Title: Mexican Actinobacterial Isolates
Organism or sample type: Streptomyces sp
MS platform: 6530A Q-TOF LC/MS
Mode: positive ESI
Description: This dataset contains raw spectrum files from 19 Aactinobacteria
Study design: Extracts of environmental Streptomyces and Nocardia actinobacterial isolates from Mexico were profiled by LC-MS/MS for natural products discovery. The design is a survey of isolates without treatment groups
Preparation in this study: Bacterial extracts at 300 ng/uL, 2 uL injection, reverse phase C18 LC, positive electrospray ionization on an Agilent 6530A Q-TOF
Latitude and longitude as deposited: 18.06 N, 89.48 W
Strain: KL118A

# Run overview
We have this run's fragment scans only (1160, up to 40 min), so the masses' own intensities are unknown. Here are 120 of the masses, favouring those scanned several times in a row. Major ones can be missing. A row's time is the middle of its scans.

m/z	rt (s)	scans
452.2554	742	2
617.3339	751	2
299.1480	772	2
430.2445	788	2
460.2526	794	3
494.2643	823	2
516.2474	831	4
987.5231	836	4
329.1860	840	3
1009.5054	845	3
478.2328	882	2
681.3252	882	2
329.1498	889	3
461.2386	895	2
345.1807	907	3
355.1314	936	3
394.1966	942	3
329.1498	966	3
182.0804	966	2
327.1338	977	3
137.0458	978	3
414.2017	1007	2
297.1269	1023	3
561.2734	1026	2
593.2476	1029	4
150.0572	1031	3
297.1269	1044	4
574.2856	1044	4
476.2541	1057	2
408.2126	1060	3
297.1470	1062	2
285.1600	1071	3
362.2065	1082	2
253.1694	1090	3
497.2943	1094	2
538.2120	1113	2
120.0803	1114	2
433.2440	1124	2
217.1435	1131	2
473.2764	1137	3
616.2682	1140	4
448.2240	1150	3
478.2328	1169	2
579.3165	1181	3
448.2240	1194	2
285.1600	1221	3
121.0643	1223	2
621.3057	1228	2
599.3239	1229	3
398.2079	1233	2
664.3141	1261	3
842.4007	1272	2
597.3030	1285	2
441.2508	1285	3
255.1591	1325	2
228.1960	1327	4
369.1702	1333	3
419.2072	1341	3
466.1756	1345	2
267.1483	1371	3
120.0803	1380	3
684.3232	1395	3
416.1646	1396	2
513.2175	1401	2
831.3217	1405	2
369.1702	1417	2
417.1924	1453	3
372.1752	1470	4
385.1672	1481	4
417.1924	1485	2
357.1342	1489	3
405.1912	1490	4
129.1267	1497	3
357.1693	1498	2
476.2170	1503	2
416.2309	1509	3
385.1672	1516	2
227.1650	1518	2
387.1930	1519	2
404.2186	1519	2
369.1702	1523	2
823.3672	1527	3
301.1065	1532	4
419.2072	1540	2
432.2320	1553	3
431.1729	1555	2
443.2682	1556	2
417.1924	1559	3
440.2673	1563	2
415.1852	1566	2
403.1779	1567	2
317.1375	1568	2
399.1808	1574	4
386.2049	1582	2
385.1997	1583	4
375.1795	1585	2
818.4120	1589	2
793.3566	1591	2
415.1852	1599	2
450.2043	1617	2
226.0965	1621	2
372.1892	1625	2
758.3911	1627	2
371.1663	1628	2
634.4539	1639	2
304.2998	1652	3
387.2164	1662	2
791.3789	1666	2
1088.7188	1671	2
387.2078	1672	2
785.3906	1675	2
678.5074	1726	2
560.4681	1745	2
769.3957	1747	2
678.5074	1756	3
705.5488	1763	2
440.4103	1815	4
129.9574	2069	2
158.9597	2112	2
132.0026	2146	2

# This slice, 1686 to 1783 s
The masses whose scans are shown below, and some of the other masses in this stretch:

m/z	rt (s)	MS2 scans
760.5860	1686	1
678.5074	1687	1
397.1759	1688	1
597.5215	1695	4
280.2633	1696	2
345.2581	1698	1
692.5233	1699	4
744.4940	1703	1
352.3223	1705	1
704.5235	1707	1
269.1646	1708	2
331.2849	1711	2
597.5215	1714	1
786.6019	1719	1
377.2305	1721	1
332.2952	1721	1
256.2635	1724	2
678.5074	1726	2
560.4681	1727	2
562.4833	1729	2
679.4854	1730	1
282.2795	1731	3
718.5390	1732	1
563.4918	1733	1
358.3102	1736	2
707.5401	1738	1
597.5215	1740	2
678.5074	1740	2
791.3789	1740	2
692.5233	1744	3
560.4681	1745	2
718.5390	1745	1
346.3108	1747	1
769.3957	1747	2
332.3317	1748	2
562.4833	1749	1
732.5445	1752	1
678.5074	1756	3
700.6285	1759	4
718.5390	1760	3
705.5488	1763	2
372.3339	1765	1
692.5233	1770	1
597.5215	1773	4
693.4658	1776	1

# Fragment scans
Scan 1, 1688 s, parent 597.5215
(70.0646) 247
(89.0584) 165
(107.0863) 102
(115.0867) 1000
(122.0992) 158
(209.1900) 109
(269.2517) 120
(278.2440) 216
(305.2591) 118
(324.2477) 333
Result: Tentative composition C35H69N2O5+. A better scan would help confirm this.
Ranked candidates for C35H68N2O5 [M+H]+: 5-amino-2-(9-decanoyloxyicosanoylamino)pentanoic acid, CCCCCCCCCCCC(CCCCCCCC(=O)NC(CCCN)C(=O)O)OC(=O)CCCCCCCCC (0.22); 5-amino-2-(9-undecanoyloxynonadecanoylamino)pentanoic acid, CCCCCCCCCCC(=O)OC(CCCCCCCCCC)CCCCCCCC(=O)NC(CCCN)C(=O)O (0.04); CCCCCCCCCCCCCCCC(=O)OC(CCCCCC)CCCCCCC(=O)NC(CCCN)C(=O)O (0.04); 5-amino-2-(9-dodecanoyloxyoctadecanoylamino)pentanoic acid, CCCCCCCCCCCC(=O)OC(CCCCCCCCC)CCCCCCCC(=O)NC(CCCN)C(=O)O (0.03); 5-amino-2-(7-icosanoyloxydecanoylamino)pentanoic acid, CCCCCCCCCCCCCCCCCCCC(=O)OC(CCC)CCCCCC(=O)NC(CCCN)C(=O)O (0.03); not listed (0.64)
Assigned peaks: 305.2591: C19H33N2O+; 209.1900: C14H25O+; 115.0867: C5H11N2O+; 107.0863: C8H11+; 70.0646: C4H8N+

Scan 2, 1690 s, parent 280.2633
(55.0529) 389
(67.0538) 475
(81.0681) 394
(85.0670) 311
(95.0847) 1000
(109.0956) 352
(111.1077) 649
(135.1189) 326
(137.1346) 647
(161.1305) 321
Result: The ion is C18H34NO+. Much of the strong signal is not assigned to this ion.

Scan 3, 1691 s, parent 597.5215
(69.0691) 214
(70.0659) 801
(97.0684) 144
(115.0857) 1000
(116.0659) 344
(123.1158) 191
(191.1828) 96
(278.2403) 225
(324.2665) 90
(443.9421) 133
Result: Likely formula C35H68N2O5 ([M+H]+, ion C35H69N2O5+).
Ranked candidates for C35H68N2O5 [M+H]+: 5-amino-2-(9-decanoyloxyicosanoylamino)pentanoic acid, CCCCCCCCCCCC(CCCCCCCC(=O)NC(CCCN)C(=O)O)OC(=O)CCCCCCCCC (0.35); 5-amino-2-(9-undecanoyloxynonadecanoylamino)pentanoic acid, CCCCCCCCCCC(=O)OC(CCCCCCCCCC)CCCCCCCC(=O)NC(CCCN)C(=O)O (0.06); CCCCCCCCCCCCCCCC(=O)OC(CCCCCC)CCCCCCC(=O)NC(CCCN)C(=O)O (0.06); 5-amino-2-(9-dodecanoyloxyoctadecanoylamino)pentanoic acid, CCCCCCCCCCCC(=O)OC(CCCCCCCCC)CCCCCCCC(=O)NC(CCCN)C(=O)O (0.05); 5-amino-2-(7-icosanoyloxydecanoylamino)pentanoic acid, CCCCCCCCCCCCCCCCCCCC(=O)OC(CCC)CCCCCC(=O)NC(CCCN)C(=O)O (0.04); not listed (0.44)
Assigned peaks: 324.2665: C23H34N+; 123.1158: C9H15+; 115.0857: C5H11N2O+; 70.0659: C4H8N+; 69.0691: C5H9+

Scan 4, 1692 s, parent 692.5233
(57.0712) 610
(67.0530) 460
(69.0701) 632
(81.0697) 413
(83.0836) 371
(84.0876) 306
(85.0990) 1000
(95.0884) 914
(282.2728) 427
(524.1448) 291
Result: The ion is C37H75NO8P+. Much of the strong signal is not assigned to this ion.

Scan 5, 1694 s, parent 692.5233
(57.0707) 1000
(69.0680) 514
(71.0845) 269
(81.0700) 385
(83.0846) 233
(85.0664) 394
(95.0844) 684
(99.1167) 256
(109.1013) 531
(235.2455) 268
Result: Probably PE 32:0, C37H74NO8P, as [M+H]+.
Assigned peaks: 109.1013: C8H13+; 99.1167: C7H15+; 95.0844: C7H11+; 85.0664: C5H9O+; 83.0846: C6H11+; 81.0700: C6H9+; 71.0845: C5H11+; 69.0680: C5H9+; 57.0707: C4H9+

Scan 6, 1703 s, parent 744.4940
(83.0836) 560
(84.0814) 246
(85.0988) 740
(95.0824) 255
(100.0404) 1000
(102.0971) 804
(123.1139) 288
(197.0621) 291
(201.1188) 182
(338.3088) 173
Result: [M+H]+ of C40H65N5O8; probably Nocardichelin A, CCCCCCCCCCCCCC=CC(=O)N(O)CCCCCNC(=O)CCC(=O)N(O)CCCCCNC(=O)C1COC(c2ccccc2O)=N1 or a near isomer.
Assigned peaks: 338.3088: C21H40NO2+; 100.0404: C4H6NO2+; 84.0814: C5H10N+; 83.0836: C6H11+

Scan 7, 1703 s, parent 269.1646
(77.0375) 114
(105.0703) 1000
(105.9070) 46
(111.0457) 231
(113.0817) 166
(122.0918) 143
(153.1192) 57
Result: Likely formula C17H20N2O ([M+H]+, ion C17H21N2O+). Class: Benzene and substituted derivatives.
Ranked candidates for C17H20N2O [M+H]+: 1,3-Diphenethylurea, O=C(NCCc1ccccc1)NCCc1ccccc1 (0.13); not listed (0.87)
Assigned peaks: 105.0703: C8H9+; 77.0375: C6H5+

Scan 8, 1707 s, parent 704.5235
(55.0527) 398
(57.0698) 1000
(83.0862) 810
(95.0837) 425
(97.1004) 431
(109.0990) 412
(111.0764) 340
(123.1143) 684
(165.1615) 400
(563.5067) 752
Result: PE 33:1, C38H74NO8P, [M+H]+; phosphatidylethanolamine by its class-specific fragments.
Assigned peaks: 563.5067: C36H67O4+; 97.1004: C7H13+; 95.0837: C7H11+; 83.0862: C6H11+; 57.0698: C4H9+; 55.0527: C4H7+

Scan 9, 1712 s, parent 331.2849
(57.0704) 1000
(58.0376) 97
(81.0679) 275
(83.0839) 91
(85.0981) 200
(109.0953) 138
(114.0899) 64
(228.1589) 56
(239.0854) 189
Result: Tentative composition C19H39O4+.
Assigned peaks: 83.0839: C6H11+; 81.0679: C6H9+; 57.0704: C4H9+

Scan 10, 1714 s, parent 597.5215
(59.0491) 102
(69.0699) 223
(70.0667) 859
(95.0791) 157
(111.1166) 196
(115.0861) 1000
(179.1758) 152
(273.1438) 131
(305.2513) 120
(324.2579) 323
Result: Likely formula C35H68N2O5 ([M+H]+, ion C35H69N2O5+). A better scan would help confirm this.
Ranked candidates for C35H68N2O5 [M+H]+: 5-amino-2-(7-icosanoyloxydecanoylamino)pentanoic acid, CCCCCCCCCCCCCCCCCCCC(=O)OC(CCC)CCCCCC(=O)NC(CCCN)C(=O)O (0.17); 5-amino-2-(9-undecanoyloxynonadecanoylamino)pentanoic acid, CCCCCCCCCCC(=O)OC(CCCCCCCCCC)CCCCCCCC(=O)NC(CCCN)C(=O)O (0.08); 5-amino-2-(9-decanoyloxyicosanoylamino)pentanoic acid, CCCCCCCCCCCC(CCCCCCCC(=O)NC(CCCN)C(=O)O)OC(=O)CCCCCCCCC (0.08); CCCCCCCCCCCCCCC(=O)OC(CCCCCCC)CCCCCCC(=O)NC(CCCN)C(=O)O (0.08); 5-amino-2-(9-dodecanoyloxyoctadecanoylamino)pentanoic acid, CCCCCCCCCCCC(=O)OC(CCCCCCCCC)CCCCCCCC(=O)NC(CCCN)C(=O)O (0.06); not listed (0.53)
Assigned peaks: 273.1438: C12H21N2O5+; 115.0861: C5H11N2O+; 111.1166: C8H15+; 70.0667: C4H8N+; 69.0699: C5H9+; 59.0491: C3H7O+

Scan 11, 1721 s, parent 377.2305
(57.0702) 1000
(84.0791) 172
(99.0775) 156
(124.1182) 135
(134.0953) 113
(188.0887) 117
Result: Low-mass fragments fit 84.0791 C5H10N+, 57.0702 C4H9+. Often a marker: 84.0791 (lysine or pipecolate immonium); isomers are possible.

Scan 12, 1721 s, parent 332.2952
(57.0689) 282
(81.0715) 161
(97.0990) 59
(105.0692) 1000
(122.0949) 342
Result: Likely formula C22H37NO ([M+H]+, ion C22H38NO+).
Assigned peaks: 122.0949: C8H12N+; 105.0692: C8H9+; 81.0715: C6H9+; 57.0689: C4H9+

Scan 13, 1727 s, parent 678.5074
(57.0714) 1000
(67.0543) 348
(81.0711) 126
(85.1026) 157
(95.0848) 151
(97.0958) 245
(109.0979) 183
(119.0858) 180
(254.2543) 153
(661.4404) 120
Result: The ion is C36H73NO8P+. Class: Glycerophospholipids.
Assigned peaks: 119.0858: C9H11+; 95.0848: C7H11+; 85.1026: C6H13+; 81.0711: C6H9+; 67.0543: C5H7+; 57.0714: C4H9+

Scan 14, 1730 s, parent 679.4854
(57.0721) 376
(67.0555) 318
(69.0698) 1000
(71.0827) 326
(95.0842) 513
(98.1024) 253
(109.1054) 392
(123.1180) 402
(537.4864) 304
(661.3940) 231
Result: Low-mass fragments fit 123.1180 C9H15+, 69.0698 C5H9+, 67.0555 C5H7+.

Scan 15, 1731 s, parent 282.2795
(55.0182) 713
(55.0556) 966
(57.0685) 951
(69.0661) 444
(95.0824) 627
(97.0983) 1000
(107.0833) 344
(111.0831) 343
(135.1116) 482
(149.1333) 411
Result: Likely formula C18H35NO ([M+H]+, ion C18H36NO+).
Assigned peaks: 149.1333: C11H17+; 57.0685: C4H9+; 55.0556: C4H7+; 55.0182: C3H3O+

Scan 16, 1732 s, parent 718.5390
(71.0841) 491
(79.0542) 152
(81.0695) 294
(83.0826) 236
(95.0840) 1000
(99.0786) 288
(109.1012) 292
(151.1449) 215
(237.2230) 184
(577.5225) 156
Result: The ion is C39H77NO8P+.
Assigned peaks: 577.5225: C37H69O4+; 237.2230: C16H29O+; 109.1012: C8H13+; 99.0786: C6H11O+; 95.0840: C7H11+; 81.0695: C6H9+; 79.0542: C6H7+; 71.0841: C5H11+

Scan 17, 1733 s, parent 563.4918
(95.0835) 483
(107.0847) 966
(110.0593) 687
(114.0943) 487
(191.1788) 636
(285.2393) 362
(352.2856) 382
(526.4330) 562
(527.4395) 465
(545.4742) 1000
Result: No annotation.

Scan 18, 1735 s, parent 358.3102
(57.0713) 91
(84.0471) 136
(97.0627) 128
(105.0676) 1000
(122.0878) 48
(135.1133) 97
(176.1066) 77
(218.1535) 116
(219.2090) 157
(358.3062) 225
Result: Tentative composition C24H40NO+. Much of the strong signal is not assigned to this ion.

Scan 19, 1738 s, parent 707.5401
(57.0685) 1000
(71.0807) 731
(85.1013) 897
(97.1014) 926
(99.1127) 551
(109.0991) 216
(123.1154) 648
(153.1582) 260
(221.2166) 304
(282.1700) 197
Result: Low-mass fragments fit 97.1014 C7H13+, 85.1013 C6H13+, 57.0685 C4H9+.

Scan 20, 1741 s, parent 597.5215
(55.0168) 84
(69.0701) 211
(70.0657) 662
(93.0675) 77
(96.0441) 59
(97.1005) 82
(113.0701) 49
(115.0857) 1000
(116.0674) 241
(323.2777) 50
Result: Likely formula C35H68N2O5 ([M+H]+, ion C35H69N2O5+). Class: Carboxylic acids and derivatives.
Ranked candidates for C35H68N2O5 [M+H]+: CCCCCCCCCCCCCCCC(=O)OC(CCCCCCCCCCC)CC(=O)NC(CCCN)C(=O)O (in silico) (0.17); CCCCCCCCCCCCCCCC(=O)OC(CCCCCC)CCCCCCC(=O)NC(CCCN)C(=O)O (0.13); not listed (0.70)
Assigned peaks: 115.0857: C5H11N2O+; 113.0701: C5H9N2O+; 97.1005: C7H13+; 96.0441: C5H6NO+; 93.0675: C2H9N2O2+; 70.0657: C4H8N+; 69.0701: C5H9+; 55.0168: C3H3O+

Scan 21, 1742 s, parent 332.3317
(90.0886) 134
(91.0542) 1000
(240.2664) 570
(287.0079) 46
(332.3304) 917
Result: [M]+ of C23H42N; a weak lead is Benzyl-dimethyl-tetradecylammonium, CCCCCCCCCCCCCC[N+](C)(C)Cc1ccccc1 or something close to it. Class: Benzene and substituted derivatives.
Assigned peaks: 332.3304: C23H42N+ precursor; 240.2664: C16H34N+ loss of C7H8; 91.0542: C7H7+

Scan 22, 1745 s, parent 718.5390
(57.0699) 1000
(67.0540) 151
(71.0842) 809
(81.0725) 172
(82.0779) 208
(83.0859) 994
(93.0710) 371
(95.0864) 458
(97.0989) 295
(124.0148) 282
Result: The ion is C39H77NO8P+.
Assigned peaks: 124.0148: C2H7NO3P+; 95.0864: C7H11+; 93.0710: C7H9+; 83.0859: C6H11+; 71.0842: C5H11+; 67.0540: C5H7+; 57.0699: C4H9+

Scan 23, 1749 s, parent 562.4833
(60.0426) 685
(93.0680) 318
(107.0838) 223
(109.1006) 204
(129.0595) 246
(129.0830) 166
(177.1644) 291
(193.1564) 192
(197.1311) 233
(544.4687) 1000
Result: Tentative composition C35H64NO4+.
Ranked candidates: 35-aminobacteriohopane-31,32,33,34-tetrol, CC(CC(O)C(O)C(O)C(O)CN)C1CCC2(C)C1CCC1(C)C2CCC2C3(C)CCCC(C)(C)C3CCC21C as [M+H]+ (0.32); CC(CCC(O)C(O)C(O)C=O)C1CCC2(C)C1CCC1(C)C2CCC2C3(C)CCCC(C)(C)C3CCC21C as [M+NH4]+ (0.03); not listed (0.65)
Assigned peaks: 544.4687: C35H62NO3+ loss of H2O; 197.1311: C15H17+; 193.1564: C13H21O+; 177.1644: C13H21+; 109.1006: C8H13+; 107.0838: C8H11+; 93.0680: C7H9+; 60.0426: C2H6NO+

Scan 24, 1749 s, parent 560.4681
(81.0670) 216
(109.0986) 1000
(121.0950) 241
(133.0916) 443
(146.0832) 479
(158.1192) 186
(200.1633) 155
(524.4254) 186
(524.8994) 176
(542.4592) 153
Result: Mass differences fit H2O to 542.4592. Low-mass fragments fit 158.1192 C8H16NO2+.

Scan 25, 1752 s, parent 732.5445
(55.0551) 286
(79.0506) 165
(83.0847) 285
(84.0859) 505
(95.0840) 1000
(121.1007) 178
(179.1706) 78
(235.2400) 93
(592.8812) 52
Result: Tentatively the lipid PA 37:3 (C40H73O8P, [M+NH4]+). The selected precursor is its M+2 isotope peak.

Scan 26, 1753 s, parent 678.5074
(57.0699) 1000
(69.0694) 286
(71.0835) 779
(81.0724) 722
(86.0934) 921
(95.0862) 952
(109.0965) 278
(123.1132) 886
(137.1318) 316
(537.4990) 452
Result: Tentative composition C36H73NO8P+. Much of the strong signal is not assigned to this ion.

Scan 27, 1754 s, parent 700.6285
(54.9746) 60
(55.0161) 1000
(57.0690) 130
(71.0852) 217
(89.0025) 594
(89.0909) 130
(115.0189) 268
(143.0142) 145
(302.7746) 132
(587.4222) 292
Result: Candidate ion formulas, none certain: C45H82NO4+ 0.34. Low-mass fragments fit 71.0852 C5H11+, 57.0690 C4H9+, 55.0161 C3H3O+.

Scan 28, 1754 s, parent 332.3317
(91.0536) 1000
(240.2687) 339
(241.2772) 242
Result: Benzyl-dimethyl-tetradecylammonium, CCCCCCCCCCCCCC[N+](C)(C)Cc1ccccc1 or a close isomer (C23H42N, [M]+). Class: Benzene and substituted derivatives.
Assigned peaks: 240.2687: C16H34N+ loss of C7H8; 91.0536: C7H7+

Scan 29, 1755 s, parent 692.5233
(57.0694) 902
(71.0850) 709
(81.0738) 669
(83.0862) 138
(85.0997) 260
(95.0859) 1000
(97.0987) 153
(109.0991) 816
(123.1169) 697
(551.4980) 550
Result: PE 32:0, C37H74NO8P, [M+H]+; phosphatidylethanolamine by its class-specific fragments. Only the total of carbons and double bonds is known.
Assigned peaks: 123.1169: C9H15+; 109.0991: C8H13+; 95.0859: C7H11+; 85.0997: C6H13+; 83.0862: C6H11+; 71.0850: C5H11+; 57.0694: C4H9+

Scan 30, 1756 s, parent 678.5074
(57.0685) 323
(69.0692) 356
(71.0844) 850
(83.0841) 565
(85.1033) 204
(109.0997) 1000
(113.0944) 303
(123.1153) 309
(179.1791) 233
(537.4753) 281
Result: The ion is C36H73NO8P+. Class: Glycerophospholipids.
Assigned peaks: 179.1791: C13H23+; 123.1153: C9H15+; 113.0944: C7H13O+; 109.0997: C8H13+; 83.0841: C6H11+; 71.0844: C5H11+; 69.0692: C5H9+; 57.0685: C4H9+

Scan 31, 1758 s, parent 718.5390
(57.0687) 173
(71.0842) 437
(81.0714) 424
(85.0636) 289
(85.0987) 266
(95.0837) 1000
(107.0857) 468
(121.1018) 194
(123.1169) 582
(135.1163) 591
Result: The ion is C39H77NO8P+.
Assigned peaks: 135.1163: C10H15+; 123.1169: C9H15+; 121.1018: C9H13+; 107.0857: C8H11+; 95.0837: C7H11+; 85.0636: C5H9O+; 81.0714: C6H9+; 71.0842: C5H11+; 57.0687: C4H9+

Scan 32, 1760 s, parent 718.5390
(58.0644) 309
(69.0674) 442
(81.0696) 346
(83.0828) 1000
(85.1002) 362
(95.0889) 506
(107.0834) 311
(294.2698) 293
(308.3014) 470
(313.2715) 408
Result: The ion is C39H77NO8P+.

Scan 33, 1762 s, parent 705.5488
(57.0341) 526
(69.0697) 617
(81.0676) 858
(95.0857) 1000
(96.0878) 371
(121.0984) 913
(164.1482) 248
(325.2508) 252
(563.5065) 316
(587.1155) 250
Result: Low-mass fragments fit 69.0697 C5H9+, 57.0341 C3H5O+.

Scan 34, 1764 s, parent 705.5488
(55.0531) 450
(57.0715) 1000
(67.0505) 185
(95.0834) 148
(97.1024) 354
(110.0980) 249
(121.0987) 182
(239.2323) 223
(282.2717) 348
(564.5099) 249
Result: Low-mass fragments fit 110.0980 C7H12N+, 97.1024 C7H13+, 57.0715 C4H9+, 55.0531 C4H7+.

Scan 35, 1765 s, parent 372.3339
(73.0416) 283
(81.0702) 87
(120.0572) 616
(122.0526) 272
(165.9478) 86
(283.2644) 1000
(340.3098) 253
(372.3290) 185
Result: Mass differences fit CH4O to 340.3098. Low-mass fragments fit 81.0702 C6H9+.

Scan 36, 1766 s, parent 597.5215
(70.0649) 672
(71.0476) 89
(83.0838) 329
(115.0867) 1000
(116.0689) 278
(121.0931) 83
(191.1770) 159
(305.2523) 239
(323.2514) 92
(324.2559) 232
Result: Likely formula C35H68N2O5 ([M+H]+, ion C35H69N2O5+).
Ranked candidates for C35H68N2O5 [M+H]+: CCCCCCCCCCCCCCCC(=O)OC(CCCCCCCCCCC)CC(=O)NC(CCCN)C(=O)O (in silico) (0.17); CCCCCCCCCCCCCCCC(=O)OC(CCCCCC)CCCCCCC(=O)NC(CCCN)C(=O)O (0.13); not listed (0.70)
Assigned peaks: 116.0689: C5H10NO2+; 115.0867: C5H11N2O+; 83.0838: C6H11+; 71.0476: C4H7O+; 70.0649: C4H8N+

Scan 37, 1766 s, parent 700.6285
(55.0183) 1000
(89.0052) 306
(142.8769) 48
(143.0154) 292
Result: Tentative composition C42H86NO4S+.
Ranked candidates for C42H82O4S [M+NH4]+: octadecyl 3-(3-octadecoxy-3-oxopropyl)sulfanylpropanoate, CCCCCCCCCCCCCCCCCCOC(=O)CCSCCC(=O)OCCCCCCCCCCCCCCCCCC (0.24); not listed (0.76)
Assigned peaks: 143.0154: C6H7O2S+; 89.0052: C3H5OS+; 55.0183: C3H3O+

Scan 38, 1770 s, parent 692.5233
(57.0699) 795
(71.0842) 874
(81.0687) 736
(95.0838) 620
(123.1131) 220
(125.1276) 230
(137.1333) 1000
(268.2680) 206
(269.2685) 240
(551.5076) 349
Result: phosphatidylethanolamine; PE 32:0; C37H74NO8P; [M+H]+.
Assigned peaks: 551.5076: C35H67O4+; 137.1333: C10H17+; 95.0838: C7H11+; 81.0687: C6H9+; 71.0842: C5H11+; 57.0699: C4H9+

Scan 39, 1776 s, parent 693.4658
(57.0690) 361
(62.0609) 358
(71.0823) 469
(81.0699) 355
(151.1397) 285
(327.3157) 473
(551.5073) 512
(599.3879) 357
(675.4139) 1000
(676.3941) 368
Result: Low-mass fragments fit 62.0609 C2H8NO+, 57.0690 C4H9+.

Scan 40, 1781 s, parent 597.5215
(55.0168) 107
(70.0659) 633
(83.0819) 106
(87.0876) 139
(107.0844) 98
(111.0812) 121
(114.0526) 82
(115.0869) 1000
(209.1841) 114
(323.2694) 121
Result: Likely formula C35H68N2O5 ([M+H]+, ion C35H69N2O5+).
Ranked candidates for C35H68N2O5 [M+H]+: CCCCCCCCCCCCCCCC(=O)OC(CCCCCCCCCCC)CC(=O)NC(CCCN)C(=O)O (in silico) (0.17); CCCCCCCCCCCCCCCC(=O)OC(CCCCCC)CCCCCCC(=O)NC(CCCN)C(=O)O (0.13); not listed (0.70)
Assigned peaks: 115.0869: C5H11N2O+; 111.0812: C7H11O+; 107.0844: C8H11+; 70.0659: C4H8N+; 55.0168: C3H3O+

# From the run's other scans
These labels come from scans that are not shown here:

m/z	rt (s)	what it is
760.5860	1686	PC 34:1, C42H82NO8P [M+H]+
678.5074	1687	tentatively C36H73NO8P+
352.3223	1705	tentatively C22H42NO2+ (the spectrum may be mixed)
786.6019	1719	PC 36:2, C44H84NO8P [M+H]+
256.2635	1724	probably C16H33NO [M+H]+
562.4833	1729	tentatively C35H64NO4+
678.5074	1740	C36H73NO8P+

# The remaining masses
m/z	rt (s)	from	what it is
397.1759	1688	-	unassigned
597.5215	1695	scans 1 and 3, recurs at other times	probably C35H68N2O5 [M+H]+ (perhaps background, or a peak's tail)
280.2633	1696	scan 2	probably C18H34NO+ (the spectrum may be mixed)
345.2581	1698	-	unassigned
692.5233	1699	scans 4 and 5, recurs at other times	likely PE 32:0, C37H74NO8P [M+H]+ (perhaps background, or a peak's tail)
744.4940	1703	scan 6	likely Nocardichelin A or an isomer, C40H65N5O8 [M+H]+
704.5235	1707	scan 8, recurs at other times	PE 33:1, C38H74NO8P [M+H]+ (perhaps background, or a peak's tail)
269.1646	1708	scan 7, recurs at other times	probably C17H20N2O [M+H]+ (perhaps background, or a peak's tail)
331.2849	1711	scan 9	tentatively C19H39O4+
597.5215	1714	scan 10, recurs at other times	probably C35H68N2O5 [M+H]+ (perhaps background, or a peak's tail)
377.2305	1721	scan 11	unassigned
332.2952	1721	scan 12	probably C22H37NO [M+H]+
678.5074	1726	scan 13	C36H73NO8P+
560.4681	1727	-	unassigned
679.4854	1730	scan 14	unassigned
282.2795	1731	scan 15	probably C18H35NO [M+H]+
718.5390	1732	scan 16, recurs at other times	C39H77NO8P+ (perhaps background, or a peak's tail)
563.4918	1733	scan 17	unassigned
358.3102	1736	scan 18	tentatively C24H40NO+ (the spectrum may be mixed)
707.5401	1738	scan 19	unassigned
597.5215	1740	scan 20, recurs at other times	probably C35H68N2O5 [M+H]+ (perhaps background, or a peak's tail)
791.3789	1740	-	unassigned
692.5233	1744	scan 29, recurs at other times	PE 32:0, C37H74NO8P [M+H]+ (perhaps background, or a peak's tail)
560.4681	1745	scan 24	unassigned
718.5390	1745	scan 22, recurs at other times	C39H77NO8P+ (perhaps background, or a peak's tail)
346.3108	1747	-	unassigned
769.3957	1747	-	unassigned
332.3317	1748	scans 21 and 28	Benzyl-dimethyl-tetradecylammonium or an isomer, C23H42N [M]+, usually a lab contaminant
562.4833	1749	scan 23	tentatively C35H64NO4+
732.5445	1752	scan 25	perhaps an isotope peak of C40H77NO8P+
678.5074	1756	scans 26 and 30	tentatively C36H73NO8P+ (the spectrum may be mixed)
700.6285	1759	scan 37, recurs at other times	tentatively C42H86NO4S+ (perhaps background, or a peak's tail)
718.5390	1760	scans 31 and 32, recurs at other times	C39H77NO8P+ (perhaps background, or a peak's tail)
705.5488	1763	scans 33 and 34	unassigned
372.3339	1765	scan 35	unassigned
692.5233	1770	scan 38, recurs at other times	PE 32:0, C37H74NO8P [M+H]+ (perhaps background, or a peak's tail)
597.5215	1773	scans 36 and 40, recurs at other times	probably C35H68N2O5 [M+H]+ (perhaps background, or a peak's tail)
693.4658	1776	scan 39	unassigned